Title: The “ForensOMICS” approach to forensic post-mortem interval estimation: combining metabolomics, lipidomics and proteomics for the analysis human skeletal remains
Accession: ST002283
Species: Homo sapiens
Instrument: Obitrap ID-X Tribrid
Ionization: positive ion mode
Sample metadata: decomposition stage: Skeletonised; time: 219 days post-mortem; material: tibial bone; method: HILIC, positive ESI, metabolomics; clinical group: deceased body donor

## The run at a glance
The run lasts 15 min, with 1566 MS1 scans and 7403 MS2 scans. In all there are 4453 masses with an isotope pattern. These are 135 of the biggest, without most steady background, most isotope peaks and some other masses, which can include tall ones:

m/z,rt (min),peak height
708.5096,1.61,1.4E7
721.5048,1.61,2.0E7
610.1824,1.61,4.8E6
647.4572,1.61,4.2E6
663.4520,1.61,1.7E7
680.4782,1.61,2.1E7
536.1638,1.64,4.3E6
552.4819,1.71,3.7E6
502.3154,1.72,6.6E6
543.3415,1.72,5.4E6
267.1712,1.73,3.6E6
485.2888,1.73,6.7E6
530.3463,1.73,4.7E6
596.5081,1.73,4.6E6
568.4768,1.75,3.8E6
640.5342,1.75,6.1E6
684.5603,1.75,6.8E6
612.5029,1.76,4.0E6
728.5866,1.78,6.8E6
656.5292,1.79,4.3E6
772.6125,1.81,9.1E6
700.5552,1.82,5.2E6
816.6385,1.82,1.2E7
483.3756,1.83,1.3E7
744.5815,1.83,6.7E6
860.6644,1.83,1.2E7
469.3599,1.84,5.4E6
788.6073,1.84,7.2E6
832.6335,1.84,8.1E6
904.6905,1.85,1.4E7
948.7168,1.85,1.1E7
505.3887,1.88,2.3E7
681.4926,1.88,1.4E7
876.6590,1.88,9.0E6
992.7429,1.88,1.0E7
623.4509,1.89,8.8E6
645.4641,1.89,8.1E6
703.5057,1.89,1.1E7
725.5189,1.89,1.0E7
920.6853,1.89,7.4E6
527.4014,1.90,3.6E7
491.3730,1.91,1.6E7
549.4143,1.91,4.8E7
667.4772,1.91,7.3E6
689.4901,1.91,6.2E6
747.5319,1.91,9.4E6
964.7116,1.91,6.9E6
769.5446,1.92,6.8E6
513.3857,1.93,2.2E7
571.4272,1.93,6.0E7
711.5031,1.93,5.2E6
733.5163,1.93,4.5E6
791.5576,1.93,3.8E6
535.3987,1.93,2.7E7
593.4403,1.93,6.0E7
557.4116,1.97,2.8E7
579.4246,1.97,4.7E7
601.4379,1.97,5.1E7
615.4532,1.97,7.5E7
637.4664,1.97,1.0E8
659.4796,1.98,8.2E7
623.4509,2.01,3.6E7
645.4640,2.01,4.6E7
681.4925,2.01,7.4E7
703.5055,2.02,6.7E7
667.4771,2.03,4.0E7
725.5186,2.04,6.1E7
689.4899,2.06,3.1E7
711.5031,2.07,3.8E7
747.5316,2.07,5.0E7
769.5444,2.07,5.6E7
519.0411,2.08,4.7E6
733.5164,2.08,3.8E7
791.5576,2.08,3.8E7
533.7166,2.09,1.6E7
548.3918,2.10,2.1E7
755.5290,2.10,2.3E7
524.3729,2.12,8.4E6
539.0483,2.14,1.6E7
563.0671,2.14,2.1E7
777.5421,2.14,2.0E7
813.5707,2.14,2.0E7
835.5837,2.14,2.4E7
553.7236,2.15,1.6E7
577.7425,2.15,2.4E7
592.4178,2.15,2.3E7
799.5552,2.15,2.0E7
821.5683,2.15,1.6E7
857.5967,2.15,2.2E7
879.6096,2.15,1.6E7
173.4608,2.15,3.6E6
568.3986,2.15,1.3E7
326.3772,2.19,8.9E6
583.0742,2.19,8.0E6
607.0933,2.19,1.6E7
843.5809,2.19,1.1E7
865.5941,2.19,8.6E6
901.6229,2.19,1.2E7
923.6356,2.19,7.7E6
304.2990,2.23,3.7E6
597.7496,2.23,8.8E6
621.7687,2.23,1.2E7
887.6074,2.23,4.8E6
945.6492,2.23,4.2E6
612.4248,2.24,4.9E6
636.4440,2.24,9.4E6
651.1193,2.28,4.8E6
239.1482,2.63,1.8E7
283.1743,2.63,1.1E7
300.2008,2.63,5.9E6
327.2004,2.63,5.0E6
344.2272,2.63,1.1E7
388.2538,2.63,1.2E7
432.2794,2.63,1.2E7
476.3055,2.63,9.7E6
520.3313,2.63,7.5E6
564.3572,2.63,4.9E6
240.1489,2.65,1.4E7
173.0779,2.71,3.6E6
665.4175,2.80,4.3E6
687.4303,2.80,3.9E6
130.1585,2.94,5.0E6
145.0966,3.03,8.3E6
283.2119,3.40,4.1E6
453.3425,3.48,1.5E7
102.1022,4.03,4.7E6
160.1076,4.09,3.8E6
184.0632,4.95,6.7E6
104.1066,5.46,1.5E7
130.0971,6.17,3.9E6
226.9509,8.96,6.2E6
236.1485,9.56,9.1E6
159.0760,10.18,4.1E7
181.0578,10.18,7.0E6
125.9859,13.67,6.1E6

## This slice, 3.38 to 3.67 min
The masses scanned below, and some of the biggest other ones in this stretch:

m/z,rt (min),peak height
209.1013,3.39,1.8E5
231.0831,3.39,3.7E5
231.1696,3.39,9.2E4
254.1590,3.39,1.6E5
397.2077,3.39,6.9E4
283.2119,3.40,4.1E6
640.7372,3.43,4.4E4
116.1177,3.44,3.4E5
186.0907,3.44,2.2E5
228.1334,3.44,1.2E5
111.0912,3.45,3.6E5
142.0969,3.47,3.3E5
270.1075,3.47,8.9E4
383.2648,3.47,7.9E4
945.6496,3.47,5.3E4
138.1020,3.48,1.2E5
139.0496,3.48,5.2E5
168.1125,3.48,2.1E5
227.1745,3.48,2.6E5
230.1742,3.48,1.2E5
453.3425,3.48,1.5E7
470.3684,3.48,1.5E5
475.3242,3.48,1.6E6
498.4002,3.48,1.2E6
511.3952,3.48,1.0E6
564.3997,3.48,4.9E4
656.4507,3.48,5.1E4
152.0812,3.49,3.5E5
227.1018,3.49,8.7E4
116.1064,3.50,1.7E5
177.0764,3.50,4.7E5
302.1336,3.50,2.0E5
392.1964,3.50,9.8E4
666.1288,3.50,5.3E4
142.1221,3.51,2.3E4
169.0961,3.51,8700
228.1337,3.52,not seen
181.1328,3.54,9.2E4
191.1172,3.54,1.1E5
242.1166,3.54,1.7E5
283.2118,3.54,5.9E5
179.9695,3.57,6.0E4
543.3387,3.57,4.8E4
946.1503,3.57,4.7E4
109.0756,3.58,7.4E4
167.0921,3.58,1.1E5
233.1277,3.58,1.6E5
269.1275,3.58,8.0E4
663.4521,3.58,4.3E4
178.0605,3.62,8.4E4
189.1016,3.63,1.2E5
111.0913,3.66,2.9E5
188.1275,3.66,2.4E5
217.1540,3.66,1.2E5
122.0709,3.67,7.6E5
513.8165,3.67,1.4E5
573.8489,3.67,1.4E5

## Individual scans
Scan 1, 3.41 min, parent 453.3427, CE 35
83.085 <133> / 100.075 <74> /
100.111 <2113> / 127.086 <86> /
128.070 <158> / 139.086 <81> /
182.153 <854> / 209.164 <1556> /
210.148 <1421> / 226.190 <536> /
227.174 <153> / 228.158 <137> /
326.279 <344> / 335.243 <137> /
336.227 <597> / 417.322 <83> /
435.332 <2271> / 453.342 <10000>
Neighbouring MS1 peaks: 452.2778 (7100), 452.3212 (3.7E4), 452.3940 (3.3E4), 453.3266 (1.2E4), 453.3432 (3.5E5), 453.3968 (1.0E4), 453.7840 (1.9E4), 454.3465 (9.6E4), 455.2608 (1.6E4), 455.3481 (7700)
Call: Composition C24H45N4O4+; not identified further. Likely class: Lactams.
Fragment ions:
  m/z 83.085 C6H11+
  m/z 100.111 C6H14N+
  m/z 128.070 C6H10NO2+
  m/z 182.153 C11H20NO+
  m/z 209.164 C12H21N2O+
  m/z 210.148 C12H20NO2+
  m/z 226.190 C12H24N3O+
  m/z 227.174 C12H23N2O2+
  m/z 228.158 C12H22NO3+
  m/z 326.279 C18H36N3O2+
  m/z 335.243 C18H31N4O2+
  m/z 336.227 C18H30N3O3+
  m/z 435.332 C24H43N4O3+ (loss of H2O)
  m/z 453.342 C24H45N4O4+ (precursor)

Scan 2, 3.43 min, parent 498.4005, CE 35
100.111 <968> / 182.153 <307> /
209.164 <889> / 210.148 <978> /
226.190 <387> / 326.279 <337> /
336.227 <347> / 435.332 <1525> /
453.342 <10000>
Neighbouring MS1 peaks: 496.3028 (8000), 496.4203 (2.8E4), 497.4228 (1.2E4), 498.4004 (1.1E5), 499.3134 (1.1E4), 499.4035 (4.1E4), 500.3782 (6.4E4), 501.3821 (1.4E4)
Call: Mass differences fit C2H7N to 453.342.

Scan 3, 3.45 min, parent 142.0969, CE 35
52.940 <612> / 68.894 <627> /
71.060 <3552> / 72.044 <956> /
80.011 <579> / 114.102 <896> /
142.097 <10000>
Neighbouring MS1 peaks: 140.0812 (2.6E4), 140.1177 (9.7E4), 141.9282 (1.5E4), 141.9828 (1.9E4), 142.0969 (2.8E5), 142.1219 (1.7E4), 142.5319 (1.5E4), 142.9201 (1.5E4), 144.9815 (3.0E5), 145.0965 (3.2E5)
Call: Composition C6H12N3O+; not identified further.
Fragment ions:
  m/z 71.060 C3H7N2+ (loss of C3H5NO)
  m/z 72.044 C3H6NO+ (loss of C3H6N2)
  m/z 114.102 C5H12N3+ (loss of CO)
  m/z 142.097 C6H12N3O+ (precursor)

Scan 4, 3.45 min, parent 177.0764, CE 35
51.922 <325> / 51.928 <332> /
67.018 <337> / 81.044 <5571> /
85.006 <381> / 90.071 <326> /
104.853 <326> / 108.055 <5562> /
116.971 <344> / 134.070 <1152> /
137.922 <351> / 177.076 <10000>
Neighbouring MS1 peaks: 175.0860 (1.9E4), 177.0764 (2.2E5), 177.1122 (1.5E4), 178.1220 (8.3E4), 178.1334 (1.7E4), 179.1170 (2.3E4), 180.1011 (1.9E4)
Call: Composition C8H9N4O+; not identified further.
Fragment ions:
  m/z 67.018 C4H3O+
  m/z 81.044 C4H5N2+ (loss of C4H4N2O)
  m/z 108.055 C5H6N3+ (loss of C3H3NO)
  m/z 134.070 C7H8N3+ (loss of HNCO)
  m/z 177.076 C8H9N4O+ (precursor)

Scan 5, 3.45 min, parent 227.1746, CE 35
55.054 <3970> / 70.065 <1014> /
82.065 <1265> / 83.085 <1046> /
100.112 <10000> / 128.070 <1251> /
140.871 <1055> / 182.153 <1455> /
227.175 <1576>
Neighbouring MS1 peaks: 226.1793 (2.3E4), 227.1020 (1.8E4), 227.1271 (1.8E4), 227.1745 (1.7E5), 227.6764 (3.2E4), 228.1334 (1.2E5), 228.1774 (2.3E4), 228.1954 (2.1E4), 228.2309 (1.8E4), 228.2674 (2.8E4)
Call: Composition C12H23N2O2+; not identified further.
Fragment ions:
  m/z 55.054 C4H7+
  m/z 70.065 C4H8N+
  m/z 82.065 C5H8N+
  m/z 83.085 C6H11+
  m/z 100.112 C6H14N+
  m/z 128.070 C6H10NO2+ (loss of C6H13N)
  m/z 182.153 C11H20NO+ (loss of CH3NO)
  m/z 227.175 C12H23N2O2+ (precursor)

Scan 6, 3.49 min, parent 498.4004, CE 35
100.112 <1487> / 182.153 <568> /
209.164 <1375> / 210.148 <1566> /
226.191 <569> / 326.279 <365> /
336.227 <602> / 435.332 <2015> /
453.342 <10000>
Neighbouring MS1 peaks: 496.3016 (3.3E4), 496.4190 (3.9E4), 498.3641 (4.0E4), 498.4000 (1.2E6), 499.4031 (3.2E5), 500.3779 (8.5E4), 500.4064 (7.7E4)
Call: Mass differences fit C2H7N to 453.342.

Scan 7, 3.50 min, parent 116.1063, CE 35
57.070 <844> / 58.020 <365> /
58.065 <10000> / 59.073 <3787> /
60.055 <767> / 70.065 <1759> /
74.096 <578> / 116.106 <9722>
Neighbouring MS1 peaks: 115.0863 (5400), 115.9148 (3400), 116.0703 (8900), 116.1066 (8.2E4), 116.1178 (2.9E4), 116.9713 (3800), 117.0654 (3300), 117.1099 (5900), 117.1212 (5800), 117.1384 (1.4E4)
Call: Tentatively Acetonyltrimethylammonium, CC(=O)C[N+](C)(C)C (C6H14NO, [M]+).
Structure candidates for C6H14NO [M]+, most likely first:
  Acetonyltrimethylammonium, CC(=O)C[N+](C)(C)C, p=0.50
  none of these, p=0.50
Fragment ions:
  m/z 57.070 C4H9+ (loss of C2H5NO)
  m/z 58.065 C3H8N+ (loss of C3H6O)
  m/z 70.065 C4H8N+ (loss of C2H6O)
  m/z 74.096 C4H12N+ (loss of C2H2O)
  m/z 116.106 C6H14NO+ (precursor)

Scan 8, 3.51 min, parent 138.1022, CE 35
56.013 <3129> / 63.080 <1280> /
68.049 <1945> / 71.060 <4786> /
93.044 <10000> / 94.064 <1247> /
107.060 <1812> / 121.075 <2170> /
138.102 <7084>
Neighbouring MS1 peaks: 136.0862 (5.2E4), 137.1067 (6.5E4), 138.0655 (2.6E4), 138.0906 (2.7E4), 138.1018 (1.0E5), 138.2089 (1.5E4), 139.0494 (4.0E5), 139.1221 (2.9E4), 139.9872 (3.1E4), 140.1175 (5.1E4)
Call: C7H12N3+; most likely C7H11N3 as [M+H]+. No structure assigned.
Structure candidates for C7H11N3 [M+H]+, most likely first:
  N,N-dimethyl-1H-pyrrole-2-carboximidamide, CN(C)C(=N)c1ccc[nH]1, p=0.36
  none of these, p=0.64
Fragment ions:
  m/z 68.049 C4H6N+ (loss of C3H6N2)
  m/z 71.060 C3H7N2+ (loss of C4H5N)
  m/z 93.044 C5H5N2+ (loss of C2H7N)
  m/z 94.064 C6H8N+ (loss of CH4N2)
  m/z 107.060 C6H7N2+ (loss of CH5N)
  m/z 121.075 C7H9N2+ (loss of NH3)
  m/z 138.102 C7H12N3+ (precursor)

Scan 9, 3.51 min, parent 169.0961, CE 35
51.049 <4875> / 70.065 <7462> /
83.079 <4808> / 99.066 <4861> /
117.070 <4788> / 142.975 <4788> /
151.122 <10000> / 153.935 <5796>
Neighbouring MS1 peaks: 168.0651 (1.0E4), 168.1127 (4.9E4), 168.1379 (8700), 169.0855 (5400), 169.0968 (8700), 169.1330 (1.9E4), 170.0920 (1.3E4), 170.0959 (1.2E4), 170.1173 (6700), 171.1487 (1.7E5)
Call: Composition C8H13N2O2+; not identified further. This scan alone may not settle the call. Some main peaks are unassigned, so the spectrum may be mixed. The spectrum may be mixed.

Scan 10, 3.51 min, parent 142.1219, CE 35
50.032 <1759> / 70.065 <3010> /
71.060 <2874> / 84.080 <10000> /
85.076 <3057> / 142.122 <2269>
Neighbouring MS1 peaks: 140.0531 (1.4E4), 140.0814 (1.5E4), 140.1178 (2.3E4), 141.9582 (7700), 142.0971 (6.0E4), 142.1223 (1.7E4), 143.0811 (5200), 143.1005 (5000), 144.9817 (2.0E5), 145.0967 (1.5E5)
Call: C8H16NO+; most likely C8H15NO as [M+H]+. No structure assigned. The spectrum may be mixed.
Structure candidates for C8H15NO [M+H]+, most likely first:
  Hygrine, CC(=O)CC1CCCN1C, p=0.16
  Pelletierine, CC(=O)CC1CCCCN1, p=0.08
  none of these, p=0.76
Fragment ions:
  m/z 70.065 C4H8N+ (loss of C4H8O)
  m/z 84.080 C5H10N+ (loss of C3H6O)
  m/z 142.122 C8H16NO+ (precursor)

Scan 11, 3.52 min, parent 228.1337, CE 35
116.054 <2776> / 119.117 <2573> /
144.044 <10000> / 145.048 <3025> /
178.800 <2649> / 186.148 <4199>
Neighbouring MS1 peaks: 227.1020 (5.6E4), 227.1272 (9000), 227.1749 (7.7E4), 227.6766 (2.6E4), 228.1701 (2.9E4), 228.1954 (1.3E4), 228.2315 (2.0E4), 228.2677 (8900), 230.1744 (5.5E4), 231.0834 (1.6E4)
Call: Ion formula probably C10H18N3O3+. This scan alone may not settle the call.

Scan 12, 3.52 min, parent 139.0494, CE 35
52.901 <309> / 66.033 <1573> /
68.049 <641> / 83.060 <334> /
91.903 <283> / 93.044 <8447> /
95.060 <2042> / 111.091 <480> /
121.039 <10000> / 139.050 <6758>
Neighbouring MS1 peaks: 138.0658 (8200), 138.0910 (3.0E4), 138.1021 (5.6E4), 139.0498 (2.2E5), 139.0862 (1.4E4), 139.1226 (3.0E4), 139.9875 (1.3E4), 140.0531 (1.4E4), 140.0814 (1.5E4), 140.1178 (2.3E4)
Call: Neutral formula C6H6N2O2 ([M+H]+); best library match Urocanic acid, SMILES O=C(O)C=Cc1cnc[nH]1. Compound class: Azoles.
Fragment ions:
  m/z 66.033 C4H4N+ (loss of C2H3NO2)
  m/z 68.049 C4H6N+ (loss of C2HNO2)
  m/z 93.044 C5H5N2+ (loss of CH2O2)
  m/z 95.060 C5H7N2+ (loss of CO2)
  m/z 121.039 C6H5N2O+ (loss of H2O)
  m/z 139.050 C6H7N2O2+ (precursor)

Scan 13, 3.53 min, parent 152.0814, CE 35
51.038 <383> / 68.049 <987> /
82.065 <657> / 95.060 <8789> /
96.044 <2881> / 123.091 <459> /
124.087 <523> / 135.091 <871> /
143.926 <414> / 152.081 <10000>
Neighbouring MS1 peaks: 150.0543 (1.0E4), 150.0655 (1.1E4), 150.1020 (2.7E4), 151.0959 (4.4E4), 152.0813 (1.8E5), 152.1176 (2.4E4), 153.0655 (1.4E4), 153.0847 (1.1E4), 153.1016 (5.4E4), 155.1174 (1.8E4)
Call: Composition C7H10N3O+; not identified further.
Fragment ions:
  m/z 68.049 C4H6N+ (loss of C3H4N2O)
  m/z 82.065 C5H8N+ (loss of C2H2N2O)
  m/z 95.060 C5H7N2+ (loss of C2H3NO)
  m/z 96.044 C5H6NO+ (loss of C2H4N2)
  m/z 124.087 C6H10N3+ (loss of CO)
  m/z 152.081 C7H10N3O+ (precursor)

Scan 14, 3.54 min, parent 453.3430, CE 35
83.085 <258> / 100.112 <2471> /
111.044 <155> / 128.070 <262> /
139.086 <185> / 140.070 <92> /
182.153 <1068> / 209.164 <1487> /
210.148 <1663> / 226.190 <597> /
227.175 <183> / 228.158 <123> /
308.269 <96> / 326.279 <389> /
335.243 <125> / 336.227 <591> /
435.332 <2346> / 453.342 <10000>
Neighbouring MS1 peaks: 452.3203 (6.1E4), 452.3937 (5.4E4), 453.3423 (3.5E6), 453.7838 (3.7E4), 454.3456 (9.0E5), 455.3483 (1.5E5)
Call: Composition C24H45N4O4+; not identified further. Likely class: Lactams.
Fragment ions:
  m/z 83.085 C6H11+
  m/z 100.112 C6H14N+
  m/z 111.044 C6H7O2+
  m/z 128.070 C6H10NO2+
  m/z 139.086 C7H11N2O+
  m/z 182.153 C11H20NO+
  m/z 209.164 C12H21N2O+
  m/z 210.148 C12H20NO2+
  m/z 226.190 C12H24N3O+
  m/z 227.175 C12H23N2O2+
  m/z 228.158 C12H22NO3+
  m/z 326.279 C18H36N3O2+
  m/z 335.243 C18H31N4O2+
  m/z 336.227 C18H30N3O3+
  m/z 435.332 C24H43N4O3+ (loss of H2O)
  m/z 453.342 C24H45N4O4+ (precursor)

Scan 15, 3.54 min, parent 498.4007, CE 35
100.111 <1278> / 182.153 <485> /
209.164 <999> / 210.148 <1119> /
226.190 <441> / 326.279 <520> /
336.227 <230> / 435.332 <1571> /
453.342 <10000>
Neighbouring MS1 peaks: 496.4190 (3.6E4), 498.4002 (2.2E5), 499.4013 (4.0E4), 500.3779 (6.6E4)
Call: Mass differences fit C2H7N to 453.342.

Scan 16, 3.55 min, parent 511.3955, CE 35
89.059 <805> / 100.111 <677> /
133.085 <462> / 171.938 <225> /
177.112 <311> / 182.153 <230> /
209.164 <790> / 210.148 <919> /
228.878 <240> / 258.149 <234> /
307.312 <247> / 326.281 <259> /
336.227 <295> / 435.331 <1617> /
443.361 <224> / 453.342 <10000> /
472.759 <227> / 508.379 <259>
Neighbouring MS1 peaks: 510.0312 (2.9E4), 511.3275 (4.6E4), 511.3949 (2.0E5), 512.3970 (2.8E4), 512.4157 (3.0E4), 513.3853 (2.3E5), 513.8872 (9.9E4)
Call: Unassigned.

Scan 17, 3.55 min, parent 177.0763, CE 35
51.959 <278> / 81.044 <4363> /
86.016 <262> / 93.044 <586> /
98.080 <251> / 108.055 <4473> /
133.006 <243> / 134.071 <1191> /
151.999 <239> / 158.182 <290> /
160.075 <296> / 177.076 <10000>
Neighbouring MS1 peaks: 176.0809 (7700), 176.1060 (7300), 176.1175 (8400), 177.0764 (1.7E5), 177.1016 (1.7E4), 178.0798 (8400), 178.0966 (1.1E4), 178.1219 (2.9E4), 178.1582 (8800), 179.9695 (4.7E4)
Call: Composition C8H9N4O+; not identified further.
Fragment ions:
  m/z 81.044 C4H5N2+ (loss of C4H4N2O)
  m/z 93.044 C5H5N2+ (loss of C3H4N2O)
  m/z 108.055 C5H6N3+ (loss of C3H3NO)
  m/z 134.071 C7H8N3+ (loss of HNCO)
  m/z 177.076 C8H9N4O+ (precursor)

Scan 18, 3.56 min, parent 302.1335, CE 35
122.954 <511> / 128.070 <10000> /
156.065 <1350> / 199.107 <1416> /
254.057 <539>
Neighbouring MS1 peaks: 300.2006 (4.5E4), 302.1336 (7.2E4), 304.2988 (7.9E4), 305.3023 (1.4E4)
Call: C12H20N3O6+; most likely C12H19N3O6 as [M+H]+. No structure assigned.
Structure candidates for C12H19N3O6 [M+H]+, most likely first:
  COC(=O)N1CCCC1C(=O)NC(C)C(=O)NCC(=O)O (in silico), p=0.21
  none of these, p=0.79
Fragment ions:
  m/z 128.070 C6H10NO2+
  m/z 156.065 C7H10NO3+
  m/z 199.107 C9H15N2O3+

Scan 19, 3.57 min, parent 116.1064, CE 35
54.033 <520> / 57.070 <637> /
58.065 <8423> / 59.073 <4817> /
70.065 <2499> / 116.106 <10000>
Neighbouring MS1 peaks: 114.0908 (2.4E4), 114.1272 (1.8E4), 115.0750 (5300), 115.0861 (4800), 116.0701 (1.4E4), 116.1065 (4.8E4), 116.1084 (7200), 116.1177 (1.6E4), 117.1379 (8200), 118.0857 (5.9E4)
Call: Composition C6H14NO+; not identified further.
Structure candidates for C6H14NO [M]+, most likely first:
  Acetonyltrimethylammonium, CC(=O)C[N+](C)(C)C, p=0.36
  2-methoxyethenyl(trimethyl)azanium, COC=C[N+](C)(C)C, p=0.04
  trimethyl(prop-2-enoxy)azanium, C=CCO[N+](C)(C)C, p=0.03
  none of these, p=0.57
Fragment ions:
  m/z 54.033 C3H4N+
  m/z 57.070 C4H9+ (loss of C2H5NO)
  m/z 58.065 C3H8N+ (loss of C3H6O)
  m/z 70.065 C4H8N+ (loss of C2H6O)
  m/z 116.106 C6H14NO+ (precursor)

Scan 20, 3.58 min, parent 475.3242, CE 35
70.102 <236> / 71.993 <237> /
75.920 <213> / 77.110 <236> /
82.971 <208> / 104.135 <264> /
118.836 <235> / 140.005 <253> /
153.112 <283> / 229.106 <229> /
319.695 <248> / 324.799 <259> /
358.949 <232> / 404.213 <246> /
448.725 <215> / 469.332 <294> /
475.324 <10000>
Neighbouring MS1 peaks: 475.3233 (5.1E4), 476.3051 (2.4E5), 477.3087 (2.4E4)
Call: Appears at about the same time as scan 1, and together they fit one molecule, C24H44N4O4, as [M+H]+ there and [M+Na]+ here. So this ion is probably C24H44N4NaO4+.

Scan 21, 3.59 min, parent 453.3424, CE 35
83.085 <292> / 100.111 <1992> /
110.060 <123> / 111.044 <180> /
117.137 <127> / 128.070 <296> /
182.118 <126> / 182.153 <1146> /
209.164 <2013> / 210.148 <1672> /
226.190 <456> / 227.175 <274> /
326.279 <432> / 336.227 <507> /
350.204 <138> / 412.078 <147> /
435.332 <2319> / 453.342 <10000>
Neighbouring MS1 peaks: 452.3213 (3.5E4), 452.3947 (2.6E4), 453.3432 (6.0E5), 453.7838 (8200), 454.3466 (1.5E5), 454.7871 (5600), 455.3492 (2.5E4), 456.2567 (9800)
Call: Composition C24H45N4O4+; not identified further. Likely class: Lactams.
Fragment ions:
  m/z 83.085 C6H11+
  m/z 100.111 C6H14N+
  m/z 110.060 C6H8NO+
  m/z 111.044 C6H7O2+
  m/z 117.137 C6H17N2+
  m/z 128.070 C6H10NO2+
  m/z 182.118 C10H16NO2+
  m/z 182.153 C11H20NO+
  m/z 209.164 C12H21N2O+
  m/z 210.148 C12H20NO2+
  m/z 226.190 C12H24N3O+
  m/z 227.175 C12H23N2O2+
  m/z 326.279 C18H36N3O2+
  m/z 336.227 C18H30N3O3+
  m/z 435.332 C24H43N4O3+ (loss of H2O)
  m/z 453.342 C24H45N4O4+ (precursor)

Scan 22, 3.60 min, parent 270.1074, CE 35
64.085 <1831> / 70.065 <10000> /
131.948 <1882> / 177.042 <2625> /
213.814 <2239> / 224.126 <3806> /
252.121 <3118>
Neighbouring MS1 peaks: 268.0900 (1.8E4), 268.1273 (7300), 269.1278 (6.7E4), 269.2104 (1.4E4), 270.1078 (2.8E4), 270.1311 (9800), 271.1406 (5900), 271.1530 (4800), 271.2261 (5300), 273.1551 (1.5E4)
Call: Composition C11H16N3O5+; not identified further. This scan alone may not settle the call.

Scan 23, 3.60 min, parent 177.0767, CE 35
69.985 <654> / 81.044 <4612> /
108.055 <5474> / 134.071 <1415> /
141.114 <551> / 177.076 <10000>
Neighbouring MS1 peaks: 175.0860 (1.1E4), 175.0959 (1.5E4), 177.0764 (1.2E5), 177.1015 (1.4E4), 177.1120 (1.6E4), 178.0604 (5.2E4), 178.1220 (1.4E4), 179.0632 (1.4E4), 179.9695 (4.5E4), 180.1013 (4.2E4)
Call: Composition C8H9N4O+; not identified further.
Fragment ions:
  m/z 81.044 C4H5N2+ (loss of C4H4N2O)
  m/z 108.055 C5H6N3+ (loss of C3H3NO)
  m/z 134.071 C7H8N3+ (loss of HNCO)
  m/z 177.076 C8H9N4O+ (precursor)

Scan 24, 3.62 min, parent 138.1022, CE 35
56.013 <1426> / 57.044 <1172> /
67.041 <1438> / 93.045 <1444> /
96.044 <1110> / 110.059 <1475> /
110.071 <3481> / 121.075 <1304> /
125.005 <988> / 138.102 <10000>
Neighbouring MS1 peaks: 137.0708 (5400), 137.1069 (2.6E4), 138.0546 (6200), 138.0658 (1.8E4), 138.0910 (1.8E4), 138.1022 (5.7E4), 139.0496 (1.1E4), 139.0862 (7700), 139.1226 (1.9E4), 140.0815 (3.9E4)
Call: C7H12N3+; most likely C7H11N3 as [M+H]+. No structure assigned.
Fragment ions:
  m/z 57.044 C2H5N2+ (loss of C5H7N)
  m/z 93.045 C5H5N2+ (loss of C2H7N)
  m/z 110.071 C5H8N3+ (loss of C2H4)
  m/z 121.075 C7H9N2+ (loss of NH3)
  m/z 138.102 C7H12N3+ (precursor)

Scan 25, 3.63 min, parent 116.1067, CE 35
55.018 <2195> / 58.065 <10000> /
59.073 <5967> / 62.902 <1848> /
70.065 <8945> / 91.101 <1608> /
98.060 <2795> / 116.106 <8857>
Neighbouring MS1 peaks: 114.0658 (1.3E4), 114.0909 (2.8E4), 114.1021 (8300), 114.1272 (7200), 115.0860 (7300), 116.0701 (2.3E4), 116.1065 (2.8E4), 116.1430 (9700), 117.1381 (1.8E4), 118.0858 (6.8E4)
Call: Likely Acetonyltrimethylammonium, CC(=O)C[N+](C)(C)C (C6H14NO, [M]+). The spectrum may be mixed.
Structure candidates for C6H14NO [M]+, most likely first:
  Acetonyltrimethylammonium, CC(=O)C[N+](C)(C)C, p=0.71
  none of these, p=0.29
Fragment ions:
  m/z 55.018 C3H3O+
  m/z 58.065 C3H8N+ dimethyliminium
  m/z 70.065 C4H8N+ (loss of C2H6O)
  m/z 116.106 C6H14NO+ (precursor)

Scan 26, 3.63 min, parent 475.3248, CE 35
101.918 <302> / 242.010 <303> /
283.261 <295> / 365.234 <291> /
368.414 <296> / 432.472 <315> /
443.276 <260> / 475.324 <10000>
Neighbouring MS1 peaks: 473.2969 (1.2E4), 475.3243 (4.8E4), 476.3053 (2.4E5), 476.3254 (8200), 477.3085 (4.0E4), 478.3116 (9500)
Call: This mass peaks at the same time as that of scan 1, and the two masses fit one molecule, C24H44N4O4, as [M+H]+ there and [M+Na]+ here. The ion is then C24H44N4NaO4+.

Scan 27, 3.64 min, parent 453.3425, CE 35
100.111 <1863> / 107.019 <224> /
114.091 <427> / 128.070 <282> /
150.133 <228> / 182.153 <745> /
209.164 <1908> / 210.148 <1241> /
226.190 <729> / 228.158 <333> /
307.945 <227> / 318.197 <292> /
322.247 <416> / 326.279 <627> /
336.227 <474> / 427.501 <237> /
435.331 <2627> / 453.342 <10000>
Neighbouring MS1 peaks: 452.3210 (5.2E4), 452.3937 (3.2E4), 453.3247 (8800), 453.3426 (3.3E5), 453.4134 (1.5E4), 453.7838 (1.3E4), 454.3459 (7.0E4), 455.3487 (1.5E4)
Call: Composition C24H45N4O4+; not identified further. Likely class: Lactams.
Fragment ions:
  m/z 100.111 C6H14N+
  m/z 114.091 C6H12NO+
  m/z 128.070 C6H10NO2+
  m/z 182.153 C11H20NO+
  m/z 209.164 C12H21N2O+
  m/z 210.148 C12H20NO2+
  m/z 226.190 C12H24N3O+
  m/z 228.158 C12H22NO3+
  m/z 322.247 C18H32N3O2+
  m/z 326.279 C18H36N3O2+
  m/z 336.227 C18H30N3O3+
  m/z 435.331 C24H43N4O3+ (loss of H2O)
  m/z 453.342 C24H45N4O4+ (precursor)

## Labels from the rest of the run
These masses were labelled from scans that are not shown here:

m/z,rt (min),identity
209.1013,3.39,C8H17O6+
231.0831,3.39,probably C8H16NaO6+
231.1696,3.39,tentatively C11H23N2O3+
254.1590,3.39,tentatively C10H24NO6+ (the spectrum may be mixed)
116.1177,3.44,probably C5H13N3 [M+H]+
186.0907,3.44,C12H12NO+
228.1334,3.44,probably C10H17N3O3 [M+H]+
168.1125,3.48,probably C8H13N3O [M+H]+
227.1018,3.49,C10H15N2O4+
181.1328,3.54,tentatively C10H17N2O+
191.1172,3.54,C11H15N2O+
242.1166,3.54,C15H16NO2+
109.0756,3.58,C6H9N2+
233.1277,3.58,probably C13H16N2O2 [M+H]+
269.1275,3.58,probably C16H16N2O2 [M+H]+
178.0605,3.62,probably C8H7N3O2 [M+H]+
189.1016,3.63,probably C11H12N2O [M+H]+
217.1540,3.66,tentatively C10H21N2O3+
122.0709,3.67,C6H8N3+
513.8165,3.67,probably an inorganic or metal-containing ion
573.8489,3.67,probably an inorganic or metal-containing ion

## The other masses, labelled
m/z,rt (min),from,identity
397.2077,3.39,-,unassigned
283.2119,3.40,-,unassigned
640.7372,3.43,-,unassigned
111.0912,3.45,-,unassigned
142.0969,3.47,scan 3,C6H12N3O+
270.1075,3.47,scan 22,probably C11H16N3O5+
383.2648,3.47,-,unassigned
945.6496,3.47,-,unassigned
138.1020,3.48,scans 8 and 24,probably C7H11N3 [M+H]+
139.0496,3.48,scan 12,"putatively Urocanic acid, C6H6N2O2 [M+H]+"
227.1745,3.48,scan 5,C12H23N2O2+
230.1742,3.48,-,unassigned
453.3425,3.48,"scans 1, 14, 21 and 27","C24H45N4O4+, which with 475.3242 and 470.3684 fits [M+H]+ of C24H44N4O4"
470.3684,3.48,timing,probably [M+NH4]+ of the molecule that gives 453.3425 (C24H44N4O4)
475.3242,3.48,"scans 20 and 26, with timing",probably [M+Na]+ of the molecule that gives 453.3425 (C24H44N4O4)
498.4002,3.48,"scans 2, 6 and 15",unassigned
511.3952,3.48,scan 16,unassigned
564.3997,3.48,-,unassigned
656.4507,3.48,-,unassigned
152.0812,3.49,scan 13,C7H10N3O+
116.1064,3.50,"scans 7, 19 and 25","likely Acetonyltrimethylammonium, C6H14NO [M]+ (the spectrum may be mixed)"
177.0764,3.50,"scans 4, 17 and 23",C8H9N4O+
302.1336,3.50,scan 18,probably C12H19N3O6 [M+H]+
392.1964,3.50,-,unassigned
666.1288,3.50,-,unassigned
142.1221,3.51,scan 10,probably C8H15NO [M+H]+ (the spectrum may be mixed)
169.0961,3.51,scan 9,probably C8H13N2O2+ (the spectrum may be mixed)
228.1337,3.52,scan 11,"tentatively C10H18N3O3+ (not in the survey scan, so doubtful)"
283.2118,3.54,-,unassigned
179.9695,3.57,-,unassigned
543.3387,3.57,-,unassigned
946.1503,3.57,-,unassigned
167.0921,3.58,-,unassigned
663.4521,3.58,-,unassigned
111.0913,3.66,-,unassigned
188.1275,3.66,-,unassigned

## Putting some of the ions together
- At 3.48 min, 3 masses probably come from one molecule, C24H44N4O4: 453.3425 [M+H]+, 475.3242 [M+Na]+ and 470.3684 [M+NH4]+.